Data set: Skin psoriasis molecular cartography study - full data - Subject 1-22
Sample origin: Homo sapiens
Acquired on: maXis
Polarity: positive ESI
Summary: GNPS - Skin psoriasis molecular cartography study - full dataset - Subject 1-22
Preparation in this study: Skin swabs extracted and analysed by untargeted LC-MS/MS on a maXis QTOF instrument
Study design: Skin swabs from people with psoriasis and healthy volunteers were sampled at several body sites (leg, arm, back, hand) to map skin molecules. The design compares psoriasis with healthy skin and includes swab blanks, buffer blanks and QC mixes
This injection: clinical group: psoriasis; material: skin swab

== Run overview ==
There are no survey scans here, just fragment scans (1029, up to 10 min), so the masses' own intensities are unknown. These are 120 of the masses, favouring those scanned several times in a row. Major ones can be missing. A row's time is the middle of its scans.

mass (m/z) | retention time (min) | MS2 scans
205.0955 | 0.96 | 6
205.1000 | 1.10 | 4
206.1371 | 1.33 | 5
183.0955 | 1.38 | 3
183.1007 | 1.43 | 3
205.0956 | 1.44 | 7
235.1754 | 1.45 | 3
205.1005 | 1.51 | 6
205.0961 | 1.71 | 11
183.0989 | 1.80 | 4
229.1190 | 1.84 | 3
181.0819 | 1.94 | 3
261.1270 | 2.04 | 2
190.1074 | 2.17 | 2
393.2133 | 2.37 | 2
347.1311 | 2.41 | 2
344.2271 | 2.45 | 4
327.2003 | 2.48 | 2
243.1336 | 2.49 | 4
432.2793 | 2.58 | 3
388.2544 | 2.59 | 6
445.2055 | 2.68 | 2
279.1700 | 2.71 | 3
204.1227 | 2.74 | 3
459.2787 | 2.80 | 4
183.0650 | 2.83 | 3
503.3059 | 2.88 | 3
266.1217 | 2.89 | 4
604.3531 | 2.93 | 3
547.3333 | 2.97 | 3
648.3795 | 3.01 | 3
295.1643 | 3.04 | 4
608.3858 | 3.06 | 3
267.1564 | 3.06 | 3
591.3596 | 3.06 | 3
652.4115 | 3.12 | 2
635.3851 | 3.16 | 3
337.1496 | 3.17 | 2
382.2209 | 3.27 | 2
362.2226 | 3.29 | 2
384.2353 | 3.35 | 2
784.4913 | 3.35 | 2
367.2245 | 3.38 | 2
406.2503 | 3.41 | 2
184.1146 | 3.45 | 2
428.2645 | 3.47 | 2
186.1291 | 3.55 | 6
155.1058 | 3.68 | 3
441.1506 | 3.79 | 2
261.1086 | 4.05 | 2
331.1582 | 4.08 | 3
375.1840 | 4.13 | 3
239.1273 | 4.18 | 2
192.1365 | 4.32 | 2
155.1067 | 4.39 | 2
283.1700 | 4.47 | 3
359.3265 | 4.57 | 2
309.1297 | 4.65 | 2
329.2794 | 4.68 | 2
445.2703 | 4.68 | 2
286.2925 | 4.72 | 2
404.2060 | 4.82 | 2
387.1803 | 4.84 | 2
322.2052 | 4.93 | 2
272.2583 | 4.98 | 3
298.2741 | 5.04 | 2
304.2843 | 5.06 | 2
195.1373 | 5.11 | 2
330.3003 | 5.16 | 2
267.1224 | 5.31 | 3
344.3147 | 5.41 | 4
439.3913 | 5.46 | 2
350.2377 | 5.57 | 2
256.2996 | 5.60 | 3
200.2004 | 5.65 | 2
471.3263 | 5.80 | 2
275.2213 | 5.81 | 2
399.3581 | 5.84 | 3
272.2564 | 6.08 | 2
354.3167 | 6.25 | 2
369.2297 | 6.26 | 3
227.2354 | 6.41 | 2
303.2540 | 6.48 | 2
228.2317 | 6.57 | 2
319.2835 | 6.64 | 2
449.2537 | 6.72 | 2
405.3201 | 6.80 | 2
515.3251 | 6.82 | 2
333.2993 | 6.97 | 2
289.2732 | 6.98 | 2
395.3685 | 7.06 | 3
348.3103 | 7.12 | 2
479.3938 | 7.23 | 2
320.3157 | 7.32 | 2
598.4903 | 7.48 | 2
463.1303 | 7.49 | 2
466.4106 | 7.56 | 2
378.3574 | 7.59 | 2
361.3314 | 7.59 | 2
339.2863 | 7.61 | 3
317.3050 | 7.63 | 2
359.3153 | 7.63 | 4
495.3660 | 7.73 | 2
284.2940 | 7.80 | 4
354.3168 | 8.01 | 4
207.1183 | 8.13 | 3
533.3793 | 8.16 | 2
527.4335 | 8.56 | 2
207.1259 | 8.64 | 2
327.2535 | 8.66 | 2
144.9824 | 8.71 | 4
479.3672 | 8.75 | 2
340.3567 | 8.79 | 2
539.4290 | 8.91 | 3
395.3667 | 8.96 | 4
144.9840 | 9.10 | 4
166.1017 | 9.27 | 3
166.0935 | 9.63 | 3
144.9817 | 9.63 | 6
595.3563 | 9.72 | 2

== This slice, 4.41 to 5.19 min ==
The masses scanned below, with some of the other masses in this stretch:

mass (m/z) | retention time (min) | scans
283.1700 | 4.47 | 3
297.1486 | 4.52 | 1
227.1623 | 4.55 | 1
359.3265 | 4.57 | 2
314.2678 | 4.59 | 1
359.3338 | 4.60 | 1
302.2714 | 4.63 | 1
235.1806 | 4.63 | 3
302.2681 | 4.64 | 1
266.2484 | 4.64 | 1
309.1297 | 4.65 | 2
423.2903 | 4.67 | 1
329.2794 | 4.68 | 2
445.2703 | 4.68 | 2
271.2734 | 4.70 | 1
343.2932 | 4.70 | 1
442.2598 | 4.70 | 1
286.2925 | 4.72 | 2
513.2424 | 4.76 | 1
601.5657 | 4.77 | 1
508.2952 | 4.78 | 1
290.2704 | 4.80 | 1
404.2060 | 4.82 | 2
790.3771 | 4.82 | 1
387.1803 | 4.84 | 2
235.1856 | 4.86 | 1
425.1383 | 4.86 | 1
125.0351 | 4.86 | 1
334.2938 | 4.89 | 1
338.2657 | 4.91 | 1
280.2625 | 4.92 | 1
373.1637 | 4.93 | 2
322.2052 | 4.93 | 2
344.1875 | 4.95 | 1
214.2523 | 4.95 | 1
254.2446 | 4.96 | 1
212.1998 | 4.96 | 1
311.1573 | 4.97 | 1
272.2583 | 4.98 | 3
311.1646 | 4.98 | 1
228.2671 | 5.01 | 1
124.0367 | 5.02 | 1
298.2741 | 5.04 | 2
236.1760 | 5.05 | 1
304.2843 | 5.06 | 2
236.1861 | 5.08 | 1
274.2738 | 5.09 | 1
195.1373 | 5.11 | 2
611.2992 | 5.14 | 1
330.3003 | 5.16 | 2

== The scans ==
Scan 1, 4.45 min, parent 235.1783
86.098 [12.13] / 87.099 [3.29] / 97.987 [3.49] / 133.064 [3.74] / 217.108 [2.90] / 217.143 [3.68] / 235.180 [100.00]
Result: Ion formula probably C14H23N2O+. This scan alone may not settle the call.

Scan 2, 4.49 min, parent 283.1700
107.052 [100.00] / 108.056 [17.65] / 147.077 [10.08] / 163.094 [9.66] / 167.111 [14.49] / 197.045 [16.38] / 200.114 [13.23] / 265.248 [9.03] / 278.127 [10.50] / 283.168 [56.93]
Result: The ion is C19H23O2+. This scan alone may not settle the call. Some main peaks are unassigned, so the spectrum may be mixed.

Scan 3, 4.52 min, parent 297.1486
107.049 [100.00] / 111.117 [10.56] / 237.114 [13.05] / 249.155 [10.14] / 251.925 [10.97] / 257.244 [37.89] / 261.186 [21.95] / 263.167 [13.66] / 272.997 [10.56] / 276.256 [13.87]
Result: Likely formula C19H20O3 ([M+H]+, ion C19H21O3+). Some main peaks are unassigned, so the spectrum may be mixed.

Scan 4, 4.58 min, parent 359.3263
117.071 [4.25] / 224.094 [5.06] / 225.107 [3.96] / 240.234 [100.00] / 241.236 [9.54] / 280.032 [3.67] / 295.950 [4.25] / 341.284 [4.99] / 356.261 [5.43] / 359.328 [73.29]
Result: [M]+ of C20H43N2O3; a weak lead is CCCCCCCCCCCC(=O)NCCC[N+](C)(C)CC(O)CO or something close to it. This scan alone may not settle the call.
Annotated peaks:
  359.328 C20H43N2O3+ (precursor)
  240.234 C15H30NO+
  117.071 C9H9+

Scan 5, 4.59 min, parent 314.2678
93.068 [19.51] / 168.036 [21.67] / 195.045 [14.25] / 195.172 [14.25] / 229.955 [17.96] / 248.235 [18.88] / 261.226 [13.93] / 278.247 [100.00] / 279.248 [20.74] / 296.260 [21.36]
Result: The ion is C18H36NO3+.
Annotated peaks:
  296.260 C18H34NO2+ (H2O lost)
  278.247 C18H32NO+ (2 H2O lost)
  248.235 C17H30N+

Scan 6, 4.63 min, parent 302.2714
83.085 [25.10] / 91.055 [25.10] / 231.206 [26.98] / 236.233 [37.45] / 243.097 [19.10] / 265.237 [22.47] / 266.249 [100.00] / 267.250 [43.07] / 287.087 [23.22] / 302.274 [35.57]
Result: Ion formula probably C17H36NO3+. This scan alone may not settle the call.

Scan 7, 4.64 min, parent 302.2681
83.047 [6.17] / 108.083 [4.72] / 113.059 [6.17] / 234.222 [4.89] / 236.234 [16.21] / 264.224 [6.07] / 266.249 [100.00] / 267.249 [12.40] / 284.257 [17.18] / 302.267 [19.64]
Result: Likely formula C17H35NO3 ([M+H]+, ion C17H36NO3+). This scan alone may not settle the call.
Annotated peaks:
  302.267 C17H36NO3+ (precursor)
  284.257 C17H34NO2+ (H2O lost)
  266.249 C17H32NO+ (2 H2O lost)
  234.222 C16H28N+
  113.059 C6H9O2+

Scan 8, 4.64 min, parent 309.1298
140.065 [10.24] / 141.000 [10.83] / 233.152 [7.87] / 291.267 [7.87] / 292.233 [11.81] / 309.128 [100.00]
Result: Ion formula probably C14H22NaO6+. Another ion of the same compound would help confirm this.

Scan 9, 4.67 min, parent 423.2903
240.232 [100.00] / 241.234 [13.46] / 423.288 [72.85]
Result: [M+H]+ of C20H42N2O5S; probably CCCCCCCCCCCC(=O)NCCC[N+](C)(C)CC(O)CS(=O)(=O)[O-] or a near isomer. Class: Fatty Acyls.
Annotated peaks:
  423.288 C20H43N2O5S+ (precursor)
  240.232 C15H30NO+

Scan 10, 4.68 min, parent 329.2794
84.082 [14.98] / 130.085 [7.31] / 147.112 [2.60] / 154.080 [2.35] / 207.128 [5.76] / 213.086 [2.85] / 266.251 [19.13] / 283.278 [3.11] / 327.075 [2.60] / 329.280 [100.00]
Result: The ion is C18H37N2O3+. This scan alone may not settle the call.

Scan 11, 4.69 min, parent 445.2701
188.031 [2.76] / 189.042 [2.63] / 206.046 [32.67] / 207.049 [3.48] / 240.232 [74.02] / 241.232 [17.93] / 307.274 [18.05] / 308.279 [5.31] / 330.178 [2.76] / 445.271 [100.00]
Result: Comes out with scan 9, and together they fit one molecule, C20H42N2O5S, as [M+H]+ there and [M+Na]+ here. [M+Na]+ of C20H42N2O5S; probably CCCCCCCCCCCC(=O)NCCC[N+](C)(C)CC(O)CS(=O)(=O)[O-] or a near isomer.
Annotated peaks:
  445.271 C20H42N2NaO5S+ (precursor)
  240.232 C15H30NO+

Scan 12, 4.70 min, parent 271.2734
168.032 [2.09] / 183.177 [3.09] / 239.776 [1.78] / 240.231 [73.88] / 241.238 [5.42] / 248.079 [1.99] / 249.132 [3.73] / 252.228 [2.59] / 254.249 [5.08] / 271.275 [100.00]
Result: [M+H]+ of C16H34N2O; a weak lead is putrescine-C12:0, CCCCCCCCCCCC(=O)NCCCCN or something close to it. This scan alone may not settle the call.
Annotated peaks:
  271.275 C16H35N2O+ (precursor)
  254.249 C16H32NO+ (NH3 lost)
  240.231 C15H30NO+ (CH5N lost)

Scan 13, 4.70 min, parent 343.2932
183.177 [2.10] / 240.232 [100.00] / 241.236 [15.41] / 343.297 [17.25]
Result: The ion is C19H39N2O3+. Class: Carboxylic acids and derivatives.
Annotated peaks:
  343.297 C19H39N2O3+ (precursor)
  240.232 C15H30NO+

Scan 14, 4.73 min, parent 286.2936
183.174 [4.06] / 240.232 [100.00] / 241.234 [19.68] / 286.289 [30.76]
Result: Ion formula probably C17H37N2O+. The selected precursor is its M+1 isotope peak.

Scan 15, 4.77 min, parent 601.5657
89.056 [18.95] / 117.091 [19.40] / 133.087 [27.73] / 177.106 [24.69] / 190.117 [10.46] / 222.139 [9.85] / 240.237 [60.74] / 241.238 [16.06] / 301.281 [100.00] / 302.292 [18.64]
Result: Ion formula probably C34H73N4O4+. This scan alone may not settle the call. Some main peaks are unassigned, so the spectrum may be mixed.

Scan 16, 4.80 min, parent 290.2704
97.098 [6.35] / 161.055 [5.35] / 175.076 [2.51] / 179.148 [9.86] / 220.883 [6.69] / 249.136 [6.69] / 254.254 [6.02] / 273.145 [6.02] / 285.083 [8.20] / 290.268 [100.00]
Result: Ion formula probably C16H36NO3+. This scan alone may not settle the call.

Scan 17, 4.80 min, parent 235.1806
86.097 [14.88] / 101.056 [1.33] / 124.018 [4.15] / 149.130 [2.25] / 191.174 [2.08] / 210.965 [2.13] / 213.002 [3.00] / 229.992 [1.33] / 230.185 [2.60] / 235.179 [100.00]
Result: Ion formula probably C14H23N2O+.

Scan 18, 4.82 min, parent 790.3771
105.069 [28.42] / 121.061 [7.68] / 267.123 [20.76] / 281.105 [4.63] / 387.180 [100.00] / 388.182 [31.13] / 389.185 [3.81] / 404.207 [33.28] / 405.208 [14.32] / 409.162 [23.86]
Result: Ion formula probably C44H56NO12+. Another ion of the same compound would help confirm this.
Annotated peaks:
  409.162 C24H25O6+
  404.207 C22H30NO6+
  387.180 C22H27O6+
  267.123 C14H19O5+
  105.069 C8H9+

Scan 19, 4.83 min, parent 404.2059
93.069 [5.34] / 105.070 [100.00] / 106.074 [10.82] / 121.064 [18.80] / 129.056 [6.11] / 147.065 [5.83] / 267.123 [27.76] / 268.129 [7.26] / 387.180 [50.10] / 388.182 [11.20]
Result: Likely formula C22H26O6 ([M+NH4]+, ion C22H30NO6+).
Candidates for C22H26O6 [M+NH4]+, with the chance of each:
  Cc1ccc(C2OC3COC(c4ccc(C)cc4)OC3C(C(O)CO)O2)cc1, p=0.47
  Cc1cccc(C2OC3COC(c4cccc(C)c4)OC3C(C(O)CO)O2)c1, p=0.06
  Cc1ccccc1C1OC2COC(c3ccccc3C)OC2C(C(O)CO)O1, p=0.05
  Cc1ccc(C2OCC(C3OC(c4ccc(C)cc4)OC3C(O)CO)O2)cc1, p=0.04
  other, p=0.38
Annotated peaks:
  387.180 C22H27O6+ (NH3 lost)
  267.123 C14H19O5+
  147.065 C6H11O4+
  121.064 C8H9O+
  105.070 C8H9+
  93.069 C7H9+

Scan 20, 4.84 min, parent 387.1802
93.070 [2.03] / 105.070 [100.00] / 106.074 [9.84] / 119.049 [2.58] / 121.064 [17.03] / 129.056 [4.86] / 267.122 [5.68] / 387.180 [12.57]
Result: Appears at about the same time as scan 19, and together they fit one molecule, C22H26O6, as [M+NH4]+ there and [M+H]+ here. Tentatively Cc1ccc(C2OC3COC(c4ccc(C)cc4)OC3C(C(O)CO)O2)cc1 (C22H26O6, [M+H]+).
Candidates for C22H26O6 [M+H]+, with the chance of each:
  Cc1ccc(C2OC3COC(c4ccc(C)cc4)OC3C(C(O)CO)O2)cc1, p=0.51
  Cc1ccc(C2OCC(C3OC(c4ccc(C)cc4)OC3C(O)CO)O2)cc1, p=0.05
  Cc1ccc(C2OCC(C(O)C(O)C3COC(c4ccc(C)cc4)O3)O2)cc1, p=0.04
  other, p=0.40
Annotated peaks:
  387.180 C22H27O6+ (precursor)
  267.122 C14H19O5+
  129.056 C6H9O3+
  121.064 C8H9O+
  105.070 C8H9+

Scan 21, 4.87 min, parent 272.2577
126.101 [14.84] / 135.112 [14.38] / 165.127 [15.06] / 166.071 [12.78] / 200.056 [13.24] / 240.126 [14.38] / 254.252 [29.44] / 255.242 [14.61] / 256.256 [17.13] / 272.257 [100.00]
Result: Ion formula probably C16H34NO2+. Some main peaks are unassigned, so the spectrum may be mixed.

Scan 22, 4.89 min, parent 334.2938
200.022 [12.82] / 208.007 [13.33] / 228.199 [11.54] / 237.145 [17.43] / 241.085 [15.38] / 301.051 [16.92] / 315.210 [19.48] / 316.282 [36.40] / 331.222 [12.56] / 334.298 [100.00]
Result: Ion formula probably C18H40NO4+. This scan alone may not settle the call.

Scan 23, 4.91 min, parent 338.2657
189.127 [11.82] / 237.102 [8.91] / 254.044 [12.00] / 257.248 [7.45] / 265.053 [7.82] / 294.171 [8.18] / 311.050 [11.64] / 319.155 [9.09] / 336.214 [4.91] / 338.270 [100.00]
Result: Ion formula probably C20H36NO3+. This scan alone may not settle the call.

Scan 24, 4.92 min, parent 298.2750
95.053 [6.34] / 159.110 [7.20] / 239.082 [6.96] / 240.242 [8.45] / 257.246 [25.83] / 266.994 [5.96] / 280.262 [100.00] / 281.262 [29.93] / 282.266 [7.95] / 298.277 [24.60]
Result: Likely formula C18H35NO2 ([M+H]+, ion C18H36NO2+).
Candidates for C18H35NO2 [M+H]+, with the chance of each:
  Cassine, CC(=O)CCCCCCCCCCC1CCC(O)C(C)N1, p=0.13
  4-amino-5-oxooctadecanal, CCCCCCCCCCCCCC(=O)C(N)CCC=O, p=0.04
  other, p=0.83
Annotated peaks:
  298.277 C18H36NO2+ (precursor)
  280.262 C18H34NO+ (H2O lost)
  257.246 C16H33O2+ (C2H3N lost)

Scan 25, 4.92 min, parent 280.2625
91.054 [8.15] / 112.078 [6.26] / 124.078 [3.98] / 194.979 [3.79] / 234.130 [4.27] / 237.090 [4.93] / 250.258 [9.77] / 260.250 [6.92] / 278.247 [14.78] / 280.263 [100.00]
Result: The ion is C18H34NO+. This scan alone may not settle the call.

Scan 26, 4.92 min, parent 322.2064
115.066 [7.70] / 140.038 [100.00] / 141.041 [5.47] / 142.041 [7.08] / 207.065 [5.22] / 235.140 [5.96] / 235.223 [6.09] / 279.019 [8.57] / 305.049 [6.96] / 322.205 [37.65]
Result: Likely formula C15H31NO4S ([M+H]+, ion C15H32NO4S+). This scan alone may not settle the call.
Annotated peaks:
  322.205 C15H32NO4S+ (precursor)
  140.038 C3H10NO3S+

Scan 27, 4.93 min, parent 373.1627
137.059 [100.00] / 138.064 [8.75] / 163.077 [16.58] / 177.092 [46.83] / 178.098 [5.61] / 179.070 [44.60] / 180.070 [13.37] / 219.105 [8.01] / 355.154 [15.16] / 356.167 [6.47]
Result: [M+H]+ of C21H24O6; probably Tetrahydrocurcumin, COc1cc(CCC(=O)CC(=O)CCc2ccc(O)c(OC)c2)ccc1O or a near isomer.
Candidates for C21H24O6 [M+H]+, with the chance of each:
  Tetrahydrocurcumin, COc1cc(CCC(=O)CC(=O)CCc2ccc(O)c(OC)c2)ccc1O, p=0.45
  COc1ccc(CCC(=O)CC(=O)CCc2ccc(O)c(OC)c2)cc1O, p=0.11
  5-hydroxy-1,7-bis(3-hydroxy-4-methoxyphenyl)hept-4-en-3-one, COc1ccc(CCC(=O)C=C(O)CCc2ccc(OC)c(O)c2)cc1O, p=0.08
  1,7-bis(4-hydroxy-2-methoxyphenyl)heptane-3,5-dione, COc1cc(O)ccc1CCC(=O)CC(=O)CCc1ccc(O)cc1OC, p=0.06
  other, p=0.30
Annotated peaks:
  355.154 C21H23O5+ (H2O lost)
  179.070 C10H11O3+
  177.092 C11H13O2+
  137.059 C8H9O2+

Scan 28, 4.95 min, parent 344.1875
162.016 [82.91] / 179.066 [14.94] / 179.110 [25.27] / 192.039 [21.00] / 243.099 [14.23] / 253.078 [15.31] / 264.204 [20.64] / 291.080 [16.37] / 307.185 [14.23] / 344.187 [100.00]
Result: Comes out with scan 26, and together they fit one molecule, C15H31NO4S, as [M+H]+ there and [M+Na]+ here. That would make the ion C15H31NNaO4S+.

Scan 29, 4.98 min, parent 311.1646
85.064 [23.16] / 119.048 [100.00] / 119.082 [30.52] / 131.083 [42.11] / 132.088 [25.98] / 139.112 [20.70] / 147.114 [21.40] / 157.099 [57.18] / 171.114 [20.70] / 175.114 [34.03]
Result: Ion formula probably C20H23O3+. Some main peaks are unassigned, so the spectrum may be mixed.

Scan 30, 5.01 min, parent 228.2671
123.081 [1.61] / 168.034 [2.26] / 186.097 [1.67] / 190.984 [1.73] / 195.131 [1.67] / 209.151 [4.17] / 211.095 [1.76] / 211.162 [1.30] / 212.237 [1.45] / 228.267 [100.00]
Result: Ion formula probably C15H34N+. This scan alone may not settle the call.

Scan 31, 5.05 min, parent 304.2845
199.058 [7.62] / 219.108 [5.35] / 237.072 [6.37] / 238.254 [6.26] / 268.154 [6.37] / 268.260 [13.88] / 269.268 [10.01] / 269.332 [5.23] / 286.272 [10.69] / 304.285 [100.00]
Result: Ion formula probably C17H38NO3+.

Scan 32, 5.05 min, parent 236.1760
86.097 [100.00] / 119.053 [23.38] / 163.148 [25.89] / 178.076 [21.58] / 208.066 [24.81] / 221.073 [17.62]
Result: Fragments with one fitting formula: 163.148 C12H19+, 86.097 C5H12N+. Ranked ion formulas (unconfirmed): C13H22N3O+ 0.10.

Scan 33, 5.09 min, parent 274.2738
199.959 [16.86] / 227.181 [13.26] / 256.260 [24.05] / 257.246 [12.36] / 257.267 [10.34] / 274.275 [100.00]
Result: The ion is C16H36NO2+.

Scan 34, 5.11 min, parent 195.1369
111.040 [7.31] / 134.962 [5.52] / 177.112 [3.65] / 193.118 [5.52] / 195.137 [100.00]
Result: Ion formula probably C12H19O2+.

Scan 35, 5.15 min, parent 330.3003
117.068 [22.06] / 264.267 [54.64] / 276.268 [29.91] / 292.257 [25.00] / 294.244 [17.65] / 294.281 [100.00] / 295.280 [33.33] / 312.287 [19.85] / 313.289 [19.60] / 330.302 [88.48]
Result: The ion is C19H40NO3+.

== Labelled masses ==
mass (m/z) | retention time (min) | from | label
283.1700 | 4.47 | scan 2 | probably C19H23O2+ (the spectrum may be mixed)
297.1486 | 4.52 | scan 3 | probably C19H20O3 [M+H]+ (the spectrum may be mixed)
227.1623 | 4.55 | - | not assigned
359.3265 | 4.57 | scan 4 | tentatively CCCCCCCCCCCC(=O)NCCC[N+](C)(C)CC(O)CO or an isomer, C20H43N2O3 [M]+, usually a lab contaminant
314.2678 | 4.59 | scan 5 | C18H36NO3+
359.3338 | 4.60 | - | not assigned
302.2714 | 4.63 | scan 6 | tentatively C17H36NO3+
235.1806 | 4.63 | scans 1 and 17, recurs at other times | tentatively C14H23N2O+ (perhaps background, or a peak's tail)
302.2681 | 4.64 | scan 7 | probably C17H35NO3 [M+H]+
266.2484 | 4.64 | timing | probably [M+H-2H2O]+ of the molecule that gives 302.2681 (C17H35NO3)
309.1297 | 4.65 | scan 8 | tentatively C14H22NaO6+
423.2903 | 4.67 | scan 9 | likely CCCCCCCCCCCC(=O)NCCC[N+](C)(C)CC(O)CS(=O)(=O)[O-] or an isomer, C20H42N2O5S [M+H]+, usually a lab contaminant
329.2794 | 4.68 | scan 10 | probably C18H37N2O3+
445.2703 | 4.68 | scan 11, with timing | probably [M+Na]+ of the molecule that gives 423.2903 (C20H42N2O5S), usually a lab contaminant
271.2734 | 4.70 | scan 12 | tentatively putrescine-C12:0 or an isomer, C16H34N2O [M+H]+
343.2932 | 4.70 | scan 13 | C19H39N2O3+
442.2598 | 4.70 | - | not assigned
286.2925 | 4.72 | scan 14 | perhaps an isotope peak of C17H37N2O+
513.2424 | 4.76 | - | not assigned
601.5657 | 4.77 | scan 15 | tentatively C34H73N4O4+ (the spectrum may be mixed)
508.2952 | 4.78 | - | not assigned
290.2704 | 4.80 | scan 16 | tentatively C16H36NO3+
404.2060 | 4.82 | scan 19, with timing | probably [M+NH4]+ of the molecule that gives 387.1803 (C22H26O6)
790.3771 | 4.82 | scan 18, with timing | probably [2M+NH4]+ of the molecule that gives 387.1803 (C22H26O6)
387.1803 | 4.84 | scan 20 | tentatively Cc1ccc(C2OC3COC(c4ccc(C)cc4)OC3C(C(O)CO)O2)cc1, C22H26O6 [M+H]+
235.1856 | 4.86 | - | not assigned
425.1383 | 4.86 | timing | probably [M+K]+ of the molecule that gives 387.1803 (C22H26O6)
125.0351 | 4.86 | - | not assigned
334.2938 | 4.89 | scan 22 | tentatively C18H40NO4+
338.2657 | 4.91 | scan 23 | tentatively C20H36NO3+
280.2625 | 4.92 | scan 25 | probably C18H34NO+
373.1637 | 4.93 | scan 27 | likely Tetrahydrocurcumin or an isomer, C21H24O6 [M+H]+
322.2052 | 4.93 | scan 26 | probably C15H31NO4S [M+H]+
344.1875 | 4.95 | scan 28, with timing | probably [M+Na]+ of the molecule that gives 322.2052 (C15H31NO4S)
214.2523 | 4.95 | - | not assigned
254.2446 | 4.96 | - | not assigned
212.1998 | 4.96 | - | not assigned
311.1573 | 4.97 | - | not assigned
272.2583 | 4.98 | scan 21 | tentatively C16H34NO2+ (the spectrum may be mixed)
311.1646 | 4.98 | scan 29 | tentatively C20H23O3+ (the spectrum may be mixed)
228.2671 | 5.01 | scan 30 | tentatively C15H34N+
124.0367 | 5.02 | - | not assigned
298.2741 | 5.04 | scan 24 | probably C18H35NO2 [M+H]+
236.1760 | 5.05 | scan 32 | not assigned
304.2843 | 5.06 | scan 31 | tentatively C17H38NO3+
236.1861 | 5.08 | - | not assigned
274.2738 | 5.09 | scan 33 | probably C16H36NO2+
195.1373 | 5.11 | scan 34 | tentatively C12H19O2+
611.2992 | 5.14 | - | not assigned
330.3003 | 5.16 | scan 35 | probably C19H40NO3+

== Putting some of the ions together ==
- At 4.64 min, 2 masses probably come from one molecule, C17H35NO3: 302.2681 [M+H]+ and 266.2484 [M+H-2H2O]+.
- At 4.67 min, 2 masses probably come from one molecule, likely CCCCCCCCCCCC(=O)NCCC[N+](C)(C)CC(O)CS(=O)(=O)[O-] or an isomer (C20H42N2O5S), usually a lab contaminant: 423.2903 [M+H]+ and 445.2703 [M+Na]+.
- At 4.84 min, 4 masses probably come from one molecule, tentatively Cc1ccc(C2OC3COC(c4ccc(C)cc4)OC3C(C(O)CO)O2)cc1 (C22H26O6): 387.1803 [M+H]+, 404.2060 [M+NH4]+, 425.1383 [M+K]+ and 790.3771 [2M+NH4]+.
- At 4.93 min, 2 masses probably come from one molecule, C15H31NO4S: 322.2052 [M+H]+ and 344.1875 [M+Na]+.